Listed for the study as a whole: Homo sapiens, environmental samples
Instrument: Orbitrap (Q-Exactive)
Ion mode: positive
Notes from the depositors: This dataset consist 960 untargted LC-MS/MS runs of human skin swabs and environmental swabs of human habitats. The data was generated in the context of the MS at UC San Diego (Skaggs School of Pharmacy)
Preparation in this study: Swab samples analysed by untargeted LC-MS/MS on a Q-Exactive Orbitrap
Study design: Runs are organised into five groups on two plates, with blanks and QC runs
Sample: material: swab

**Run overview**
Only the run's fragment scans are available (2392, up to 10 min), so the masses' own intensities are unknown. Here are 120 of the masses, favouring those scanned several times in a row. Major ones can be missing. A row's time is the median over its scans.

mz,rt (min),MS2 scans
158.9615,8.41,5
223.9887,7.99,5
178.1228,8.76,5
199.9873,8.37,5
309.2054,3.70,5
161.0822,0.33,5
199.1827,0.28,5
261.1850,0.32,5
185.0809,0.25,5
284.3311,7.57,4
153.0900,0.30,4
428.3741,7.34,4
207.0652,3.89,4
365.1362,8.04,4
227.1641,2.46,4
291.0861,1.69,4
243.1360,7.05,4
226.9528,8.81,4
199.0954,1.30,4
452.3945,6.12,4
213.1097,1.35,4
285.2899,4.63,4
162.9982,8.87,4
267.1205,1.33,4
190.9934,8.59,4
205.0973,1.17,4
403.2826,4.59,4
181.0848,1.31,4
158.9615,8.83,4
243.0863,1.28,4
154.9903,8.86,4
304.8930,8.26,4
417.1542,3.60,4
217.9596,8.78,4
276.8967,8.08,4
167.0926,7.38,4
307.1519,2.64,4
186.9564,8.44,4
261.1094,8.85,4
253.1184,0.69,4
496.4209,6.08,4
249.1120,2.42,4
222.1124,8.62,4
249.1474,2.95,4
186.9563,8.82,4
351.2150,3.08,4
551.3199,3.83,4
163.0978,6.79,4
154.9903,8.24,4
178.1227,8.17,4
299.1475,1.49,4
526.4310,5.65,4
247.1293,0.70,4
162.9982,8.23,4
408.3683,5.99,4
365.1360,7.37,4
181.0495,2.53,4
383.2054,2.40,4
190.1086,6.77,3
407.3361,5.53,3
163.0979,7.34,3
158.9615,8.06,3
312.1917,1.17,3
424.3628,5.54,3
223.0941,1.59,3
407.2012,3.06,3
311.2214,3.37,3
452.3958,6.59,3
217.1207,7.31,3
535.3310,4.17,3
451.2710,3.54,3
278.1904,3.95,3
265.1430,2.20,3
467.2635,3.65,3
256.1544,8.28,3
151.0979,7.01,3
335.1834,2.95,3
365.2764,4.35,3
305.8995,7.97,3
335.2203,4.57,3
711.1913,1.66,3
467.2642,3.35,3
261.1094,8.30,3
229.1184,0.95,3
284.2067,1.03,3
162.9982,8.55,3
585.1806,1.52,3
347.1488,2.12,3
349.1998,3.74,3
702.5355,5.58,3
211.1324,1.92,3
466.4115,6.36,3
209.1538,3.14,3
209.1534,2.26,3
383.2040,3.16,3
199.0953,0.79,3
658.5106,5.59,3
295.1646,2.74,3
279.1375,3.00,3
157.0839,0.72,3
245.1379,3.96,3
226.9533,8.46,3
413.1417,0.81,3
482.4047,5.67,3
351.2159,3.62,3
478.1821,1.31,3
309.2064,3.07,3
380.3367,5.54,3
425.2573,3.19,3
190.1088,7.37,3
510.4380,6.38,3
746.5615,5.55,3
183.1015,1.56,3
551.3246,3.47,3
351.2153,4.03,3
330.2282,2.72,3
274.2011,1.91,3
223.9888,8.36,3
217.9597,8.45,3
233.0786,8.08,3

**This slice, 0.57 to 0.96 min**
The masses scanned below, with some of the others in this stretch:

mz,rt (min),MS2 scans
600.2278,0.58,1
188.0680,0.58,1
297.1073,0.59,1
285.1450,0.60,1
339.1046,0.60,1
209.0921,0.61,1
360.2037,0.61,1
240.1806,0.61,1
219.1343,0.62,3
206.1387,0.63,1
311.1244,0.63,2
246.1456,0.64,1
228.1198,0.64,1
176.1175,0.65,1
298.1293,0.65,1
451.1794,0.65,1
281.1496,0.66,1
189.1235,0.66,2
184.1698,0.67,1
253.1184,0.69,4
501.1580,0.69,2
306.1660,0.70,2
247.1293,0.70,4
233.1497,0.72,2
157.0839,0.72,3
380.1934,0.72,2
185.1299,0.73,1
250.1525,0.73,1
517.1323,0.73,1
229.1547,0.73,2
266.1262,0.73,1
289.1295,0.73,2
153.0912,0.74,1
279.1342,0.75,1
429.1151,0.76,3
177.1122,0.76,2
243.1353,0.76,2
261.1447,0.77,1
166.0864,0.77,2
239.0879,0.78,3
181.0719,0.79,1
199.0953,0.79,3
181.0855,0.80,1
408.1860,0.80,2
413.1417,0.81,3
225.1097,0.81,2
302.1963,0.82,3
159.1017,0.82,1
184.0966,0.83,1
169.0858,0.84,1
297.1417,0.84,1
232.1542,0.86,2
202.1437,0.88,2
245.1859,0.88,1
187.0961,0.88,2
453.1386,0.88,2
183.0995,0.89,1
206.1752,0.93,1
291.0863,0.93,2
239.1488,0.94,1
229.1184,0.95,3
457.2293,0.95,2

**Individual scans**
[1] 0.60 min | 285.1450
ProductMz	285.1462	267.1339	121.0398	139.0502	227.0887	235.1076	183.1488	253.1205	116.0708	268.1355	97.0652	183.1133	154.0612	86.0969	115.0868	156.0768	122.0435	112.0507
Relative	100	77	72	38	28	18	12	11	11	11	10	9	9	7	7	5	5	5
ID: Formula candidates: C13H21N2O5+, score 0.52. The first would be C13H20N2O5 as [M+H]+. Under C13H21N2O5+: fragments: 267.1339 C13H19N2O4+, 235.1076 C12H15N2O3+, 183.1488 C10H19N2O+, 183.1133 C9H15N2O2+, 139.0502 C6H7N2O2+, 121.0398 C6H5N2O+, 116.0708 C5H10NO2+, 115.0868 C5H11N2O+, 97.0652 C6H9O+, 86.0969 C5H12N+. Mass differences fit H2O to 267.1339.

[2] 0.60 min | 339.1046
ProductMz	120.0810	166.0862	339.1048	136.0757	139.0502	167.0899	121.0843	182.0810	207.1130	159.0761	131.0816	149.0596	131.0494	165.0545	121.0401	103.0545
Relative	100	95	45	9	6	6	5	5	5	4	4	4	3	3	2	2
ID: By mass alone: 139.0502 C6H7N2O2+, 136.0757 C8H10NO+, 120.0810 C8H10N+.

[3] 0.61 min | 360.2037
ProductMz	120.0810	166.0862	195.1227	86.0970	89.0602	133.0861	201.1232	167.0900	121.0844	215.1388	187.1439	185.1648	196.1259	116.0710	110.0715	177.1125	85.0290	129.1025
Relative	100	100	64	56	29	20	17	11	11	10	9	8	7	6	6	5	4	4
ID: Ion formula probably C17H30NO7+. This scan alone may not settle the call.
Peak formulas, by exact mass: 85.0290 C4H5O2+; 89.0602 C4H9O2+; 133.0861 C6H13O3+; 166.0862 C9H12NO2+ (C8H18O5 lost); 177.1125 C8H17O4+ (C9H13NO3 lost); 195.1227 C8H19O5+ (C9H11NO2 lost)

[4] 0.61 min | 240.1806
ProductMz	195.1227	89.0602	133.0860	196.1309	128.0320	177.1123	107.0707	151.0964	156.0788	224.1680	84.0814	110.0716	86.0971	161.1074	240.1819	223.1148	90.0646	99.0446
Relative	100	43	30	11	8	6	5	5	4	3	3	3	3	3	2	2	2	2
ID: Likely 3,6,9,12-Tetraoxatetradecan-1-ol, CCOCCOCCOCCOCCO (C10H22O5, [M+NH4]+).
Structure candidates for C10H22O5 [M+NH4]+, most likely first: 3,6,9,12-Tetraoxatetradecan-1-ol, CCOCCOCCOCCOCCO: 0.71; not listed: 0.29
Peak formulas, by exact mass: 89.0602 C4H9O2+; 107.0707 C4H11O3+ from *OCCOCCO; 151.0964 C6H15O4+ from *OCCOCCOCCO; 177.1123 C8H17O4+; 195.1227 C8H19O5+ (C2H7N lost); 240.1819 precursor

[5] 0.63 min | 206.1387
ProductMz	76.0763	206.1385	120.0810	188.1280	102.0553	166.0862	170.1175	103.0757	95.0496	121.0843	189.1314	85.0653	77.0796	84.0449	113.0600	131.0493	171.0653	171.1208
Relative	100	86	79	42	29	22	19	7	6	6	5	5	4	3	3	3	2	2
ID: Likely Dexpanthenol, CC(C)(CO)C(O)C(=O)NCCCO (C9H19NO4, [M+H]+).
Structure candidates for C9H19NO4 [M+H]+, most likely first: Dexpanthenol, CC(C)(CO)C(O)C(=O)NCCCO: 0.74; not listed: 0.26
Peak formulas, by exact mass: 76.0763 C3H10NO+ (C6H10O3 lost); 85.0653 C5H9O+ (C4H11NO3 lost); 95.0496 C6H7O+; 102.0553 C4H8NO2+ from *C(=O)NCCCO; 103.0757 C5H11O2+ from *C(O)C(C)(C)CO; 120.0810 C8H10N+; 170.1175 C9H16NO2+ (2 H2O lost); 188.1280 C9H18NO3+ (H2O lost); 206.1385 precursor

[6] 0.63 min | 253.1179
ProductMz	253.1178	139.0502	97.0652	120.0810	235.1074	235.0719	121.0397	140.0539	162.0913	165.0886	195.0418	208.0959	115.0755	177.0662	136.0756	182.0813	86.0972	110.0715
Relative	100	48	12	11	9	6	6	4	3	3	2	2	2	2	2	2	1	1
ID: Likely formula C12H16N2O4 ([M+H]+, ion C12H17N2O4+).
Peak formulas, by exact mass: 97.0652 C6H9O+ (C6H8N2O3 lost); 120.0810 C8H10N+ (C4H7NO4 lost); 121.0397 C6H5N2O+ (C6H12O3 lost); 139.0502 C6H7N2O2+ (C6H10O2 lost); 162.0913 C10H12NO+ (C2H5NO3 lost); 235.1074 C12H15N2O3+ (H2O lost); 253.1178 precursor

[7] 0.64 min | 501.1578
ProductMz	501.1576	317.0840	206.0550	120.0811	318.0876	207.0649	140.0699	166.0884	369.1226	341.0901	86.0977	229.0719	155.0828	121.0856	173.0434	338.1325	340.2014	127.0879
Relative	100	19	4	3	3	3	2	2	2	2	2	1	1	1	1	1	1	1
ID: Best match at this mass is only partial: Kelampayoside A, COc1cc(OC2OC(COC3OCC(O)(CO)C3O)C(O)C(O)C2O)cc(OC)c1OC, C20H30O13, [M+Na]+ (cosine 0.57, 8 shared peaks). By mass alone: 120.0811 C8H10N+.

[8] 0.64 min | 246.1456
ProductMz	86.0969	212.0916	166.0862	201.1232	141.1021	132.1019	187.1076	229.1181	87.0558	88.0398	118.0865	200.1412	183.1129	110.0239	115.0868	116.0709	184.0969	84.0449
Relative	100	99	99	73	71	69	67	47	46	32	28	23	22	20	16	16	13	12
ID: Likely formula C10H19N3O4 ([M+H]+, ion C10H20N3O4+). Likely class: Carboxylic acids and derivatives.
Structure candidates for C10H19N3O4 [M+H]+, most likely first: Asn-Leu, CC(C)CC(NC(=O)C(N)CC(N)=O)C(=O)O: 0.12; Asparaginyl-Isoleucine, CCC(C)C(NC(=O)C(N)CC(N)=O)C(=O)O: 0.04; not listed: 0.84
Peak formulas, by exact mass: 84.0449 C4H6NO+ (C6H14N2O3 lost); 86.0969 C5H12N+ (C5H8N2O4 lost); 87.0558 C3H7N2O+ (C7H13NO3 lost); 88.0398 C3H6NO2+ (C7H14N2O2 lost); 110.0239 C5H4NO2+; 115.0868 C5H11N2O+ (C5H9NO3 lost); 116.0709 C5H10NO2+ (C5H10N2O2 lost); 118.0865 C5H12NO2+ (C5H8N2O2 lost); 132.1019 C6H14NO2+ (C4H6N2O2 lost); 141.1021 C7H13N2O+ (C3H7NO3 lost); 166.0862 C9H12NO2+; 183.1129 C9H15N2O2+ (CH5NO2 lost); 184.0969 C9H14NO3+ (CH6N2O lost); 187.1076 C8H15N2O3+ (C2H5NO lost); 201.1232 C9H17N2O3+ (CH3NO lost); 229.1181 C10H17N2O4+ (NH3 lost)

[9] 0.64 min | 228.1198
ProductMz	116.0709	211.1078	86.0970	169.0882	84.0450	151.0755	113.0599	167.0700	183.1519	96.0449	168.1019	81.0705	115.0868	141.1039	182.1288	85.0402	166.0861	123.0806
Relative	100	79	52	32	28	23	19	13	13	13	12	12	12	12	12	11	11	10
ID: Appears at about the same time as scan 5, and together they fit one molecule, C9H19NO4, as [M+H]+ there and [M+Na]+ here. Without that clue: By mass alone: 116.0709 C5H10NO2+, 86.0970 C5H12N+.

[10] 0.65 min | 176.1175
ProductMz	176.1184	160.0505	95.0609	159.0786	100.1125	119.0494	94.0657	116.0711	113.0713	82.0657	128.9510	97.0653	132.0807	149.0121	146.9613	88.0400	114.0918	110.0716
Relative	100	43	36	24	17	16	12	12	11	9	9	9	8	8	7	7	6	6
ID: Ion formula probably C10H14N3+. This scan alone may not settle the call.

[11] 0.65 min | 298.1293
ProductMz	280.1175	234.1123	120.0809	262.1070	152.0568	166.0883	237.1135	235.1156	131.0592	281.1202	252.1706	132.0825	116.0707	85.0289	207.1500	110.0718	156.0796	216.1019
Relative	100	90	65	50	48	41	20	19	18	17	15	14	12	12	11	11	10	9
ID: Likely formula C14H19NO6 ([M+H]+, ion C14H20NO6+). This scan alone may not settle the call.
Structure candidates for C14H19NO6 [M+H]+, most likely first: O=C(O)C(Cc1ccccc1)NCC(=O)C(O)C(O)CO: 0.08; O=C(O)C(Cc1ccccc1)NCC1(O)OCC(O)C1O: 0.05; not listed: 0.87
Peak formulas, by exact mass: 85.0289 C4H5O2+; 116.0707 C5H10NO2+ (C9H10O4 lost); 120.0809 C8H10N+ (C6H10O6 lost); 216.1019 C13H14NO2+; 234.1123 C13H16NO3+ (CH2O2 + H2O lost); 262.1070 C14H16NO4+ (2 H2O lost); 280.1175 C14H18NO5+ (H2O lost)

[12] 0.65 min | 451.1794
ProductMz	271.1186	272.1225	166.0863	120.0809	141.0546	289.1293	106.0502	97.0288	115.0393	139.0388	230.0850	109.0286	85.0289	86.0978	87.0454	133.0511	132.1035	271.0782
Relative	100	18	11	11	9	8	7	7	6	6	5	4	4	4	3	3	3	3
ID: Formula candidates: C24H27N4O3S+, score 0.11. By mass alone: 141.0546 C7H9O3+, 120.0809 C8H10N+, 115.0393 C5H7O3+, 106.0502 C3H8NO3+, 97.0288 C5H5O2+.

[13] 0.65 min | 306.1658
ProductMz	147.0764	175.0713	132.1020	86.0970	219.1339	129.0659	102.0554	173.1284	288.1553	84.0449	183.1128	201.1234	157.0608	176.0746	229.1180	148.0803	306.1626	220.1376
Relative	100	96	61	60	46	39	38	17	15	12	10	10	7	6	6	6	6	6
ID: Likely formula C12H23N3O6 ([M+H]+, ion C12H24N3O6+). Likely class: Polypeptides.
Structure candidates for C12H23N3O6 [M+H]+, most likely first: Ser-Ser-Leu, CC(C)CC(NC(=O)C(CO)NC(=O)C(N)CO)C(=O)O: 0.49; Ser-Ser-Ile, CCC(C)C(NC(=O)C(CO)NC(=O)C(N)CO)C(=O)O: 0.10; not listed: 0.41
Peak formulas, by exact mass: 84.0449 C4H6NO+; 86.0970 C5H12N+; 102.0554 C4H8NO2+; 129.0659 C5H9N2O2+ (C7H15NO4 lost); 132.1020 C6H14NO2+ (C6H10N2O4 lost); 147.0764 C5H11N2O3+ (C7H13NO3 lost); 157.0608 C6H9N2O3+ (C6H15NO3 lost); 173.1284 C8H17N2O2+ (C4H7NO4 lost); 175.0713 C6H11N2O4+ (C6H13NO2 lost); 183.1128 C9H15N2O2+ (C3H9NO4 lost); 201.1234 C9H17N2O3+ (C3H7NO3 lost); 219.1339 C9H19N2O4+ (C3H5NO2 lost); 229.1180 C10H17N2O4+ (C2H7NO2 lost); 288.1553 C12H22N3O5+ (H2O lost); 306.1626 precursor

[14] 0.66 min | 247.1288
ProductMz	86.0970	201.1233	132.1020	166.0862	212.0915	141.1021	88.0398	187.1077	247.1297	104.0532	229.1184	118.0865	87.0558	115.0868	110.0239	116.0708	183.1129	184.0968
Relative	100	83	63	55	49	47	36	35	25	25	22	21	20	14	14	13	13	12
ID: Likely formula C10H18N2O5 ([M+H]+, ion C10H19N2O5+).
Peak formulas, by exact mass: 86.0970 C5H12N+ (C5H7NO5 lost); 87.0558 C3H7N2O+ (C7H12O4 lost); 88.0398 C3H6NO2+ (C7H13NO3 lost); 110.0239 C5H4NO2+; 115.0868 C5H11N2O+ (C5H8O4 lost); 116.0708 C5H10NO2+ (C5H9NO3 lost); 118.0865 C5H12NO2+ (C5H7NO3 lost); 132.1020 C6H14NO2+ (C4H5NO3 lost); 141.1021 C7H13N2O+ (C3H6O4 lost); 166.0862 C9H12NO2+; 183.1129 C9H15N2O2+ (CH2O2 + H2O lost); 184.0968 C9H14NO3+ (CH5NO2 lost); 187.1077 C8H15N2O3+ (C2H4O2 lost); 201.1233 C9H17N2O3+ (CH2O2 lost); 212.0915 C10H14NO4+ (H2O + NH3 lost); 229.1184 C10H17N2O4+ (H2O lost); 247.1297 precursor

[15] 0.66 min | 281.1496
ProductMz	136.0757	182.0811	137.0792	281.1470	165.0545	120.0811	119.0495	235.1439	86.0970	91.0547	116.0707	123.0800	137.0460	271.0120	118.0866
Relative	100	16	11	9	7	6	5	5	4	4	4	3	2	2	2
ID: Likely formula C14H20N2O4 ([M+H]+, ion C14H21N2O4+).
Structure candidates for C14H20N2O4 [M+H]+, most likely first: Val-Tyr, CC(C)C(N)C(=O)NC(Cc1ccc(O)cc1)C(=O)O: 0.13; 2-(5-aminopentanoylamino)-3-(4-hydroxyphenyl)propanoic acid, NCCCCC(=O)NC(Cc1ccc(O)cc1)C(=O)O: 0.09; Tyrosyl-Valine, CC(C)C(NC(=O)C(N)Cc1ccc(O)cc1)C(=O)O: 0.06; not listed: 0.72
Peak formulas, by exact mass: 86.0970 C5H12N+ (C9H9NO4 lost); 119.0495 C8H7O+ (C6H14N2O3 lost); 120.0811 C8H10N+ (C6H11NO4 lost); 136.0757 C8H10NO+ (C6H11NO3 lost); 165.0545 C9H9O3+ (C5H12N2O lost); 182.0811 C9H12NO3+ (C5H9NO lost); 235.1439 C13H19N2O2+ (CH2O2 lost); 281.1470 precursor

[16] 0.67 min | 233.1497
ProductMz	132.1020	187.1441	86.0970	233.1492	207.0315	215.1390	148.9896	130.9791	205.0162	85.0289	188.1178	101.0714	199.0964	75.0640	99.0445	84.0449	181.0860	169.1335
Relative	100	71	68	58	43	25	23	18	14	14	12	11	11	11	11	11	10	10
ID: Likely formula C10H20N2O4 ([M+H]+, ion C10H21N2O4+). Likely class: Carboxylic acids and derivatives.
Peak formulas, by exact mass: 84.0449 C4H6NO+ (C6H15NO3 lost); 85.0289 C4H5O2+ (C6H16N2O2 lost); 86.0970 C5H12N+ (C5H9NO4 lost); 99.0445 C5H7O2+ (C5H14N2O2 lost); 101.0714 C4H9N2O+ (C6H12O3 lost); 132.1020 C6H14NO2+ (C4H7NO2 lost); 169.1335 C9H17N2O+ (CH2O2 + H2O lost); 187.1441 C9H19N2O2+ (CH2O2 lost); 215.1390 C10H19N2O3+ (H2O lost); 233.1492 precursor

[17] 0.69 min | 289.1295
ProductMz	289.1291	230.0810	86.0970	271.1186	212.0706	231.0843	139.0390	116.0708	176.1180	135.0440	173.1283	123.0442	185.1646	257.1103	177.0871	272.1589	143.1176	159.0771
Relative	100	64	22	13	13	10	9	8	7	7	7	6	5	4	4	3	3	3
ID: Composition C14H17N4O3+; not identified further.
Peak formulas, by exact mass: 86.0970 C5H12N+; 116.0708 C5H10NO2+ (C9H7N3O lost); 123.0442 C7H7O2+ (C7H10N4O lost); 135.0440 C8H7O2+ (C6H10N4O lost); 139.0390 C7H7O3+ (C7H10N4 lost); 159.0771 C6H11N2O3+ (C8H6N2 lost); 176.1180 C10H14N3+ (C4H3NO3 lost); 212.0706 C13H10NO2+ (CH7N3O lost); 230.0810 C13H12NO3+ (CH5N3 lost); 271.1186 C14H15N4O2+ (H2O lost); 289.1291 precursor

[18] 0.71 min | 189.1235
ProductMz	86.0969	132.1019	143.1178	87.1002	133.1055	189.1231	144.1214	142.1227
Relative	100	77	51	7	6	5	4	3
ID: Composition C8H17N2O3+; not identified further.
Peak formulas, by exact mass: 86.0969 C5H12N+ (C3H5NO3 lost); 132.1019 C6H14NO2+ (C2H3NO lost); 143.1178 C7H15N2O+ (CH2O2 lost); 189.1231 precursor

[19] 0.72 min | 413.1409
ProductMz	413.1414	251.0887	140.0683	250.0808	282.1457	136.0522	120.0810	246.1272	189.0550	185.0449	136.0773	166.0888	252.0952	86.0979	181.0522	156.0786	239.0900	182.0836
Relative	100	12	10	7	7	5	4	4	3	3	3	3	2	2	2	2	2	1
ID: Mass differences fit C6H10O5 to 251.0887. By mass alone: 120.0810 C8H10N+.

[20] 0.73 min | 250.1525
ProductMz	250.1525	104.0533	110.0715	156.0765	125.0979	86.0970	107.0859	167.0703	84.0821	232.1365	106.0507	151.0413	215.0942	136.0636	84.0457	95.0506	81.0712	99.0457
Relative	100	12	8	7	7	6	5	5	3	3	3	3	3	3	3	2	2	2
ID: By mass alone: 156.0765 C6H10N3O2+, 107.0859 C8H11+, 86.0970 C5H12N+.

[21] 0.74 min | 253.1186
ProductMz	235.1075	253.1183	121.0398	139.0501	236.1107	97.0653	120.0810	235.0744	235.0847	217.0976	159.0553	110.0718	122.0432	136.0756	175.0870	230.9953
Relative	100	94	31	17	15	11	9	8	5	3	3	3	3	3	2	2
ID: Likely formula C12H16N2O4 ([M+H]+, ion C12H17N2O4+).
Peak formulas, by exact mass: 97.0653 C6H9O+ (C6H8N2O3 lost); 120.0810 C8H10N+ (C4H7NO4 lost); 121.0398 C6H5N2O+ (C6H12O3 lost); 139.0501 C6H7N2O2+ (C6H10O2 lost); 235.1075 C12H15N2O3+ (H2O lost); 253.1183 precursor

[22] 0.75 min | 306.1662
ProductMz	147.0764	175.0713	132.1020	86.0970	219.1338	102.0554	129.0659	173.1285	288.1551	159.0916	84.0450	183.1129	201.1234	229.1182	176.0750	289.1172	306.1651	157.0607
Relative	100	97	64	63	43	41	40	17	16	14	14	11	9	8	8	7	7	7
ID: Likely formula C12H23N3O6 ([M+H]+, ion C12H24N3O6+). Likely class: Polypeptides.
Structure candidates for C12H23N3O6 [M+H]+, most likely first: Ser-Ser-Leu, CC(C)CC(NC(=O)C(CO)NC(=O)C(N)CO)C(=O)O: 0.49; Ser-Ser-Ile, CCC(C)C(NC(=O)C(CO)NC(=O)C(N)CO)C(=O)O: 0.10; not listed: 0.41
Peak formulas, by exact mass: 84.0450 C4H6NO+; 86.0970 C5H12N+; 102.0554 C4H8NO2+; 129.0659 C5H9N2O2+ (C7H15NO4 lost); 132.1020 C6H14NO2+ (C6H10N2O4 lost); 147.0764 C5H11N2O3+ (C7H13NO3 lost); 157.0607 C6H9N2O3+ (C6H15NO3 lost); 159.0916 C10H11N2+; 173.1285 C8H17N2O2+ (C4H7NO4 lost); 175.0713 C6H11N2O4+ (C6H13NO2 lost); 183.1129 C9H15N2O2+ (C3H9NO4 lost); 201.1234 C9H17N2O3+ (C3H7NO3 lost); 219.1338 C9H19N2O4+ (C3H5NO2 lost); 229.1182 C10H17N2O4+ (C2H7NO2 lost); 288.1551 C12H22N3O5+ (H2O lost); 306.1651 precursor

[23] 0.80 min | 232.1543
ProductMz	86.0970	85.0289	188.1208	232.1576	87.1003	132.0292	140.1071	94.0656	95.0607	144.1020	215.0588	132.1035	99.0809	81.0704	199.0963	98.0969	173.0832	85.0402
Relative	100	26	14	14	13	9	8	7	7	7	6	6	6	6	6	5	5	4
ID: Composition C11H22NO4+; not identified further.
Peak formulas, by exact mass: 81.0704 C6H9+ (C5H13NO4 lost); 85.0289 C4H5O2+ (C7H17NO2 lost); 86.0970 C5H12N+ (C6H10O4 lost); 94.0656 C6H8N+; 98.0969 C6H12N+ (C5H10O4 lost); 99.0809 C6H11O+ (C5H11NO3 lost); 132.0292 C4H6NO4+ (C7H16 lost); 140.1071 C8H14NO+ (C3H8O3 lost); 144.1020 C7H14NO2+ (C4H8O2 lost)

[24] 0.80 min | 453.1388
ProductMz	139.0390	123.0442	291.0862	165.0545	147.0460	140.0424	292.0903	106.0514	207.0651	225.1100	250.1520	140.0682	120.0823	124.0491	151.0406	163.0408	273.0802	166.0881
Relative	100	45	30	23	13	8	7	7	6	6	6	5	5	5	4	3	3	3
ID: Likely formula C21H24O11 ([M+H]+, ion C21H25O11+).
Structure candidates for C21H24O11 [M+H]+, most likely first: Catechin 7-O-glucopyranoside, OCC1OC(Oc2cc(O)c3c(c2)OC(c2ccc(O)c(O)c2)C(O)C3)C(O)C(O)C1O: 0.50; Catechin-5-O-glucoside, OCC1OC(Oc2cc(O)cc3c2CC(O)C(c2ccc(O)c(O)c2)O3)C(O)C(O)C1O: 0.17; Catechin 4'-O-glucopyranoside, OCC1OC(Oc2ccc(C3Oc4cc(O)cc(O)c4CC3O)cc2O)C(O)C(O)C1O: 0.07; Catechin 3'-glucoside, OCC1OC(Oc2cc(C3Oc4cc(O)cc(O)c4CC3O)ccc2O)C(O)C(O)C1O: 0.05; not listed: 0.21
Peak formulas, by exact mass: 123.0442 C7H7O2+; 139.0390 C7H7O3+; 165.0545 C9H9O3+; 207.0651 C11H11O4+; 291.0862 C15H15O6+ (C6H10O5 lost)

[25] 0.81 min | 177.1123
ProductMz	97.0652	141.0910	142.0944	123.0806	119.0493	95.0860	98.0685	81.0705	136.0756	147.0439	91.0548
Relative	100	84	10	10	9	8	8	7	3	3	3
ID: Likely formula C8H16O4 ([M+H]+, ion C8H17O4+).
Structure candidates for C8H16O4 [M+H]+, most likely first: CC(O)C1(O)CCC(O)OC1C (in silico): 0.18; 2,3-Dihydropyrenophorolic acid, CC(O)CCC(O)CCC(=O)O: 0.04; not listed: 0.78
Peak formulas, by exact mass: 81.0705 C6H9+; 95.0860 C7H11+; 97.0652 C6H9O+; 123.0806 C8H11O+ (3 H2O lost); 141.0910 C8H13O2+ (2 H2O lost)

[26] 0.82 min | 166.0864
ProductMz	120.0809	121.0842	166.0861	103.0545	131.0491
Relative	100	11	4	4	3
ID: Composition C9H12NO2+; not identified further.
Peak formulas, by exact mass: 120.0809 C8H10N+ (CH2O2 lost); 166.0861 precursor

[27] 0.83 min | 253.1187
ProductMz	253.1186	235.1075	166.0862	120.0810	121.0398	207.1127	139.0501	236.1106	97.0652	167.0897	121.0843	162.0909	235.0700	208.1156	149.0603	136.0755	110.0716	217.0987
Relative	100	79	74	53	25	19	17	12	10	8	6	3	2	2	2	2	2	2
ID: Likely formula C12H16N2O4 ([M+H]+, ion C12H17N2O4+).
Peak formulas, by exact mass: 97.0652 C6H9O+ (C6H8N2O3 lost); 120.0810 C8H10N+ (C4H7NO4 lost); 121.0398 C6H5N2O+ (C6H12O3 lost); 139.0501 C6H7N2O2+ (C6H10O2 lost); 166.0862 C9H12NO2+ (C3H5NO2 lost); 207.1127 C11H15N2O2+ (CH2O2 lost); 235.1075 C12H15N2O3+ (H2O lost); 253.1186 precursor

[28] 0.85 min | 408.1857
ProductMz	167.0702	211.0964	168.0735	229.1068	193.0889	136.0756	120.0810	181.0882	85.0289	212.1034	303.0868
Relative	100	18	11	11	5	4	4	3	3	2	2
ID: Tentatively COc1cc(CC(O)CO)cc(OC)c1OC1OC(CO)C(O)C(O)C1O or a related isomer (C17H26O10, [M+NH4]+).
Peak formulas, by exact mass: 167.0702 C9H11O3+; 211.0964 C11H15O4+ (C6H15NO6 lost); 229.1068 C11H17O5+ (C6H13NO5 lost)

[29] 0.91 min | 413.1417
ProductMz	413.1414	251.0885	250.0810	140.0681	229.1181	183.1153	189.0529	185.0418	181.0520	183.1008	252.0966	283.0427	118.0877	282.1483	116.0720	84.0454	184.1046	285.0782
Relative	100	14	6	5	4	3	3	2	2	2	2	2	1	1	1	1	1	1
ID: Elutes with scan 28, and the two masses fit one molecule, C17H26O10, as [M+NH4]+ there and [M+Na]+ here. The ion is then C17H26NaO10+.
Structure candidates for C17H26O10 [M+Na]+, most likely first: COc1cc(CC(O)CO)cc(OC)c1OC1OC(CO)C(O)C(O)C1O: 0.48; not listed: 0.52
Peak formulas, by exact mass: 183.1008 C10H15O3+; 185.0418 C6H10NaO5+; 189.0529 C9H10NaO3+; 250.0810 C11H15NaO5+•; 251.0885 C11H16NaO5+ (C6H10O5 lost); 283.0427 C10H12NaO8+ (C7H14O2 lost); 413.1414 precursor

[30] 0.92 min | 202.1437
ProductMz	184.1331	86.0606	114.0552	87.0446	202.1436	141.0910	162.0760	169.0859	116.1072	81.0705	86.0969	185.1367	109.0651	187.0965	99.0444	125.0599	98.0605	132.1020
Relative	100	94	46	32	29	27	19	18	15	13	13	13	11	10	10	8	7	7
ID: Likely formula C10H19NO3 ([M+H]+, ion C10H20NO3+).
Peak formulas, by exact mass: 81.0705 C6H9+ (C4H11NO3 lost); 86.0606 C4H8NO+ (C6H12O2 lost); 86.0969 C5H12N+ (C5H8O3 lost); 87.0446 C4H7O2+ (C6H13NO lost); 98.0605 C5H8NO+ (C5H12O2 lost); 99.0444 C5H7O2+ (C5H13NO lost); 109.0651 C7H9O+; 114.0552 C5H8NO2+ (C5H12O lost); 116.1072 C6H14NO+ (C4H6O2 lost); 125.0599 C7H9O2+; 132.1020 C6H14NO2+ (C4H6O lost); 141.0910 C8H13O2+ (C2H7NO lost); 184.1331 C10H18NO2+ (H2O lost); 202.1436 precursor

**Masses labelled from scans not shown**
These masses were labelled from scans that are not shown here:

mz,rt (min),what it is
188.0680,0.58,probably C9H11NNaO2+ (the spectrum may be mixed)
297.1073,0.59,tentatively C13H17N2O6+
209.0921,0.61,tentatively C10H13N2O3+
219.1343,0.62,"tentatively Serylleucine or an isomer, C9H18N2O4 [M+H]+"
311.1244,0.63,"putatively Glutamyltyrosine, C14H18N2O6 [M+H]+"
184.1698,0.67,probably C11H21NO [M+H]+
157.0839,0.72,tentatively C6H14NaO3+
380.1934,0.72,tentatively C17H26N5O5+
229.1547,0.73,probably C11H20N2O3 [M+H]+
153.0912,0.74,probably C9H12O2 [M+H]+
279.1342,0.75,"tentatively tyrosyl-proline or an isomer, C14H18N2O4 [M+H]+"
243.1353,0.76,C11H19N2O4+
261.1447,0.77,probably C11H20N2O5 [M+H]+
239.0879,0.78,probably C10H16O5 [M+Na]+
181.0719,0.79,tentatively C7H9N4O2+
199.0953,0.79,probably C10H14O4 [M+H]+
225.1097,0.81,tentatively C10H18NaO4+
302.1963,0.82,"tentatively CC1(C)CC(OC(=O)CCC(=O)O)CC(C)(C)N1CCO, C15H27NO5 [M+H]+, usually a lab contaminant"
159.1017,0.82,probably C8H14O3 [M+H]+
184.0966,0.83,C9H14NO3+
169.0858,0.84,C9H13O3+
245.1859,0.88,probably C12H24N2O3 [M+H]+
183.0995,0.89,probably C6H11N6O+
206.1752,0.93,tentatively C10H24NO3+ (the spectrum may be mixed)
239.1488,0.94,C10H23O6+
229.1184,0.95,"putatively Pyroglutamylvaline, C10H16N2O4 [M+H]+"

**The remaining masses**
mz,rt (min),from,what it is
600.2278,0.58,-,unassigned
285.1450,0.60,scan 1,unassigned
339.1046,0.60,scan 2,unassigned
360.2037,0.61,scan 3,tentatively C17H30NO7+
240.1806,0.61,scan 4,"likely 3,6,9,12-Tetraoxatetradecan-1-ol, C10H22O5 [M+NH4]+, usually a lab contaminant"
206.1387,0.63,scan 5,"likely Dexpanthenol, C9H19NO4 [M+H]+"
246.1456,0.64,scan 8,probably C10H19N3O4 [M+H]+
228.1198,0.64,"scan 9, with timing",probably [M+Na]+ of the molecule that gives 206.1387 (likely Dexpanthenol)
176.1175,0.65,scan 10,tentatively C10H14N3+
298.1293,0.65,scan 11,probably C14H19NO6 [M+H]+
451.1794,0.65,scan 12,unassigned
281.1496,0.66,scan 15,probably C14H20N2O4 [M+H]+
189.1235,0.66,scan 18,C8H17N2O3+
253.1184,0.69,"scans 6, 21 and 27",probably C12H16N2O4 [M+H]+
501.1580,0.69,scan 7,unassigned
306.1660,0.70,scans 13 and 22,probably C12H23N3O6 [M+H]+
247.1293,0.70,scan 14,probably C10H18N2O5 [M+H]+
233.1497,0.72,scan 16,probably C10H20N2O4 [M+H]+
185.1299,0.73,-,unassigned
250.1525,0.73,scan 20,unassigned
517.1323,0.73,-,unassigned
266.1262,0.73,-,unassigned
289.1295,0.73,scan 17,C14H17N4O3+
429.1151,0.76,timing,probably [M+K]+ of the molecule that gives 408.1860 (tentatively COc1cc(CC(O)CO)cc(OC)c1OC1OC(CO)C(O)C(O)C1O or an isomer)
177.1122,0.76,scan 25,probably C8H16O4 [M+H]+
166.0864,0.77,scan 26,C9H12NO2+
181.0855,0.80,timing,probably [M+H-H2O]+ of the molecule that gives 199.0953 (C10H14O4)
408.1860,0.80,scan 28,"tentatively COc1cc(CC(O)CO)cc(OC)c1OC1OC(CO)C(O)C(O)C1O or an isomer, C17H26O10 [M+NH4]+"
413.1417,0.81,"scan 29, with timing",probably [M+Na]+ of the molecule that gives 408.1860 (tentatively COc1cc(CC(O)CO)cc(OC)c1OC1OC(CO)C(O)C(O)C1O or an isomer)
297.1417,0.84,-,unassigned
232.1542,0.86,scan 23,C11H22NO4+
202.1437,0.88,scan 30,probably C10H19NO3 [M+H]+
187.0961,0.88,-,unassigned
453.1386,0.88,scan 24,probably C21H24O11 [M+H]+
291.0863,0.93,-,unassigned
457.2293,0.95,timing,probably [2M+H]+ of the molecule that gives 229.1184 (putatively Pyroglutamylvaline)

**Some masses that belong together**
- At 0.63 min, 2 masses probably come from one molecule, likely Dexpanthenol (C9H19NO4): 206.1387 [M+H]+ and 228.1198 [M+Na]+.
- At 0.79 min, 2 masses probably come from one molecule, C10H14O4: 199.0953 [M+H]+ and 181.0855 [M+H-H2O]+.
- At 0.80 min, 3 masses probably come from one molecule, tentatively COc1cc(CC(O)CO)cc(OC)c1OC1OC(CO)C(O)C(O)C1O or an isomer (C17H26O10): 408.1860 [M+NH4]+, 413.1417 [M+Na]+ and 429.1151 [M+K]+.
- At 0.95 min, 2 masses probably come from one molecule, putatively Pyroglutamylvaline (C10H16N2O4): 229.1184 [M+H]+ and 457.2293 [2M+H]+.